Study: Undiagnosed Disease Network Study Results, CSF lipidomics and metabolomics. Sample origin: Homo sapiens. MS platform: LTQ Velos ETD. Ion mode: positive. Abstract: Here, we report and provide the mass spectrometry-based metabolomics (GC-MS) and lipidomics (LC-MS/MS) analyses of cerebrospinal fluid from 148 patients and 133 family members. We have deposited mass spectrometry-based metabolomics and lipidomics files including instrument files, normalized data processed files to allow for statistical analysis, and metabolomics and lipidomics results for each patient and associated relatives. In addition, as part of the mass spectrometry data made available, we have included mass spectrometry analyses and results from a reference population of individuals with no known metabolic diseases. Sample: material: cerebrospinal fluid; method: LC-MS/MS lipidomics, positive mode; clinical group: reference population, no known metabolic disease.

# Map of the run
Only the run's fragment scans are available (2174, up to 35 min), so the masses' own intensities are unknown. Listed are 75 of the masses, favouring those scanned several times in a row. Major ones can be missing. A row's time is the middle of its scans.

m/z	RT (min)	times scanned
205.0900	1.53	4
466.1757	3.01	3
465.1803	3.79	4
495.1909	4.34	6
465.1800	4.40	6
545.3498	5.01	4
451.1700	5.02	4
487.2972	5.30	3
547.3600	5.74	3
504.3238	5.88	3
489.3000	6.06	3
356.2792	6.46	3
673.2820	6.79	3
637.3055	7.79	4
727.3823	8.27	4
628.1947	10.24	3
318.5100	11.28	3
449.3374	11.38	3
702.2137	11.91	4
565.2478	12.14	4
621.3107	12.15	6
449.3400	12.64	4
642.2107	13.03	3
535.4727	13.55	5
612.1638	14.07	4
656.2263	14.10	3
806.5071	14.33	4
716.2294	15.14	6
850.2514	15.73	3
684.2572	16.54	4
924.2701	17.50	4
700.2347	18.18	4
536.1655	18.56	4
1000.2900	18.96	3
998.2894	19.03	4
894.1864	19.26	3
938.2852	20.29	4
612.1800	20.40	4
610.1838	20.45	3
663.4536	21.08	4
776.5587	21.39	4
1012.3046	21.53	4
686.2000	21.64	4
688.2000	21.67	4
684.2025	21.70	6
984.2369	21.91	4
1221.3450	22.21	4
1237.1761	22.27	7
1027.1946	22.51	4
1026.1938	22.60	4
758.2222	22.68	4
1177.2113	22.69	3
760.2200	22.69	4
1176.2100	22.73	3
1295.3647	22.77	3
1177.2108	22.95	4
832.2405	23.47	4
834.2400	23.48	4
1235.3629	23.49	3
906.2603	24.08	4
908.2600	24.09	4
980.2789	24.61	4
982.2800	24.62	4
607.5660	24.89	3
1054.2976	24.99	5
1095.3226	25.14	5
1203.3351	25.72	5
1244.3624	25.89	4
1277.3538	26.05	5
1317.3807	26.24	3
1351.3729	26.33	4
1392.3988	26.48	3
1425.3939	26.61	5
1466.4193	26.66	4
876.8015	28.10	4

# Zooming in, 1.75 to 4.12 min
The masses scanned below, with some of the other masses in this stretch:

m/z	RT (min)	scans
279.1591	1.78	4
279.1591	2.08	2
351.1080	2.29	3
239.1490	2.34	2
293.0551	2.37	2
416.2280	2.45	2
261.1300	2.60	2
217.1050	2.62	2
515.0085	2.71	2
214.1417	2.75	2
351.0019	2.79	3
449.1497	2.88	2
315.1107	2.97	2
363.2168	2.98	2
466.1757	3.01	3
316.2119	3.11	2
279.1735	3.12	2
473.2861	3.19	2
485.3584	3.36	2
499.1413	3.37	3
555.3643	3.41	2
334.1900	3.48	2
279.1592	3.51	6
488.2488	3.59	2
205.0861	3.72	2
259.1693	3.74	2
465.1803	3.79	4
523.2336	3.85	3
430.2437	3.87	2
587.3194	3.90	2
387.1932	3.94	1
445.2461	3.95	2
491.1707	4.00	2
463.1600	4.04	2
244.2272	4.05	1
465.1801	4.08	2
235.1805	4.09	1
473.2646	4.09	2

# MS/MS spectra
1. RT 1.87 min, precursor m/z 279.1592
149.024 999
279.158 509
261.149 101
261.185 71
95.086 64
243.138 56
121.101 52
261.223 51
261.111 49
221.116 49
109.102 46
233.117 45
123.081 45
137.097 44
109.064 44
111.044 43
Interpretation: Ion C16H23O4+, likely [M+H]+ of C16H22O4; structure open. Class: Benzene and substituted derivatives.
Ranked candidates for C16H22O4 [M+H]+: Dibutyl phthalate, CCCCOC(=O)c1ccccc1C(=O)OCCCC (10%); Octyl hydrogen phthalate, CCCCCCCCOC(=O)c1ccccc1C(=O)O (4%); Diisobutyl phthalate, CC(C)COC(=O)c1ccccc1C(=O)OCC(C)C (3%); none of these (83%)

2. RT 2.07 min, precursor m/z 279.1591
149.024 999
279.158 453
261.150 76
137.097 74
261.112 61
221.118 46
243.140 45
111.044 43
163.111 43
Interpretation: Assigned product ions: 221.118 C13H17O3+, 149.024 C8H5O3+. Ion C16H23O4+, likely [M+H]+ of C16H22O4; structure open. Class: Benzene and substituted derivatives.
Ranked candidates for C16H22O4 [M+H]+: Dibutyl phthalate, CCCCOC(=O)c1ccccc1C(=O)OCCCC (12%); Octyl hydrogen phthalate, CCCCCCCCOC(=O)c1ccccc1C(=O)O (4%); Diisobutyl phthalate, CC(C)COC(=O)c1ccccc1C(=O)OCC(C)C (3%); none of these (81%)

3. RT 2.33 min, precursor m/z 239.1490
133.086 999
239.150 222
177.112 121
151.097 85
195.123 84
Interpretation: Fragment formulas: 195.123 C8H19O5+, 177.112 C8H17O4+, 151.097 C6H15O4+, 133.086 C6H13O3+. [M+H]+ of C10H22O6: pentaethylene glycol, OCCOCCOCCOCCOCCO. Class: Organooxygen compounds.
Ranked candidates for C10H22O6 [M+H]+: pentaethylene glycol, OCCOCCOCCOCCOCCO (93%); none of these (7%)

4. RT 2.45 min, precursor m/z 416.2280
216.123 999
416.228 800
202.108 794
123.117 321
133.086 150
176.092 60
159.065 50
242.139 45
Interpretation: Ion C20H34NO8+, likely [M+H]+ of C20H33NO8; structure open.

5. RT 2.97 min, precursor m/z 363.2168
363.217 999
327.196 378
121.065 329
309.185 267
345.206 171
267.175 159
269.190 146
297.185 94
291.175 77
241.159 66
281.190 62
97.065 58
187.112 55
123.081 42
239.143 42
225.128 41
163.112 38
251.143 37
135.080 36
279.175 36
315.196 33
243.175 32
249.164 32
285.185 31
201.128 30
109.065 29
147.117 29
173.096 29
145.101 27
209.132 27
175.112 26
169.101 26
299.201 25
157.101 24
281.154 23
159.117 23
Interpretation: Putatively Hydrocortisone (C21H30O5, [M+H]+): OCC(=O)C1(O)CCC2C3CCC4=CC(=O)CCC4(C)C3C(O)CC21C. Belongs to Lipids and lipid-like molecules > Steroids and steroid derivatives.

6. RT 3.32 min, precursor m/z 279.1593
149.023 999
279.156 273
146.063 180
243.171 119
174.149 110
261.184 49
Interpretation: Ion C16H23O4+, likely [M+H]+ of C16H22O4; structure open. Class: Benzene and substituted derivatives.
Ranked candidates for C16H22O4 [M+H]+: Dibutyl phthalate, CCCCOC(=O)c1ccccc1C(=O)OCCCC (17%); Octyl hydrogen phthalate, CCCCCCCCOC(=O)c1ccccc1C(=O)O (5%); Diisobutyl phthalate, CC(C)COC(=O)c1ccccc1C(=O)OCC(C)C (4%); none of these (74%)

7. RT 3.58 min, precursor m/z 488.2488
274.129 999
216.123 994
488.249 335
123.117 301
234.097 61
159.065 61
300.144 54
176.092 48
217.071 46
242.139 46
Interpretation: Best ion formula, uncertain: C23H38NO10+.

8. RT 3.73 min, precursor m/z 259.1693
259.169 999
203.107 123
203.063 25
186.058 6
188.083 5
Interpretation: Ion formula C17H23O2+; adduct and structure open.

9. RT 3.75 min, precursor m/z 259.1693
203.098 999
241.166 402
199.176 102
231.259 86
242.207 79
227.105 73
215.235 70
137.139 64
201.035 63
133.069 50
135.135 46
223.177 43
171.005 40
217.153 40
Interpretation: Ion formula C17H23O2+; adduct and structure open. This scan alone may not settle the call. Much of the strong signal is not assigned to this ion.

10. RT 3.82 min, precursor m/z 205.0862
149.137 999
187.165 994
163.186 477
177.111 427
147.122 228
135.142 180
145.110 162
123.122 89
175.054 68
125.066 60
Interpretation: Best ion formula, uncertain: C12H13O3+. This scan alone may not settle the call. Much of the strong signal is not assigned to this ion.

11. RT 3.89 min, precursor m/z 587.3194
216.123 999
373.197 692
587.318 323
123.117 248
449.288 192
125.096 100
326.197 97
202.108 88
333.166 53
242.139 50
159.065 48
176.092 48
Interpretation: By mass alone: 125.096 C8H13O+, 123.117 C9H15+.

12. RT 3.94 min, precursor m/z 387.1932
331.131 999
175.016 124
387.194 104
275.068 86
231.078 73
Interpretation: Tentative formulas, best first: C19H32O6P+, score 0.60; C24H28NaO3+, score 0.09. If C19H32O6P+: peaks explained: 331.131 C15H24O6P+, 275.068 C11H16O6P+, 175.016 C6H8O4P+. Neutral losses: C4H8 to 331.131.

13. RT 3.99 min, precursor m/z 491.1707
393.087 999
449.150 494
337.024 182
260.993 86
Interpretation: No annotation.

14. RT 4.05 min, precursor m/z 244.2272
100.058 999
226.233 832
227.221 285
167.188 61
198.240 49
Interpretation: Best ion formula, uncertain: C14H30NO2+. This scan alone may not settle the call. Much of the strong signal is not assigned to this ion.

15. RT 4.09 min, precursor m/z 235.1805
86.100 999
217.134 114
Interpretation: Best ion formula, uncertain: C14H23N2O+. This scan alone may not settle the call. Much of the strong signal is not assigned to this ion.

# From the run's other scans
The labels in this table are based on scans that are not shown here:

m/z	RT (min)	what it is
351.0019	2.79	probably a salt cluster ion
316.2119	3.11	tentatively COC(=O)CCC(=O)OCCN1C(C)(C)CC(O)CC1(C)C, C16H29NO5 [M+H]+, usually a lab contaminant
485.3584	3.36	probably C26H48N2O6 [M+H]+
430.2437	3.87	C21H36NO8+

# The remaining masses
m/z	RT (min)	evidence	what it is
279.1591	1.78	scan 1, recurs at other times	probably C16H22O4 [M+H]+ (perhaps background, or a peak's tail)
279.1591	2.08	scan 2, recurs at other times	probably C16H22O4 [M+H]+ (perhaps background, or a peak's tail)
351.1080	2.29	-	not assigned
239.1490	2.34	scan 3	pentaethylene glycol, C10H22O6 [M+H]+, usually a lab contaminant
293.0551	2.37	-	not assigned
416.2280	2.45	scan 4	probably C20H33NO8 [M+H]+
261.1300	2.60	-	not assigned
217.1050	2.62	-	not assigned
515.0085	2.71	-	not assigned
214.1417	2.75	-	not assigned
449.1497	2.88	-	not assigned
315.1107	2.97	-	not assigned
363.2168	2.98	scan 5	putatively Hydrocortisone, C21H30O5 [M+H]+
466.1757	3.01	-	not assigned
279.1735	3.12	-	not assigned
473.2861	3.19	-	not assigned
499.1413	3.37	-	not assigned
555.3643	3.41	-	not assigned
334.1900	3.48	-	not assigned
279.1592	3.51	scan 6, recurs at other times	probably C16H22O4 [M+H]+ (perhaps background, or a peak's tail)
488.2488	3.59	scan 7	tentatively C23H38NO10+
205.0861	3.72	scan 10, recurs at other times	tentatively C12H13O3+ (the spectrum may be mixed) (perhaps background, or a peak's tail)
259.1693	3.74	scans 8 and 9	C17H23O2+
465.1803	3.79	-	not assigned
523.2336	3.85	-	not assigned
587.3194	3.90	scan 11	not assigned
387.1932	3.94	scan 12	not assigned
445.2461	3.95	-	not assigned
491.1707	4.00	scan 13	not assigned
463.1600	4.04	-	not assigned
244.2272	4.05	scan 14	tentatively C14H30NO2+ (the spectrum may be mixed)
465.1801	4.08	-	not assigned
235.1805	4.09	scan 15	tentatively C14H23N2O+ (the spectrum may be mixed)
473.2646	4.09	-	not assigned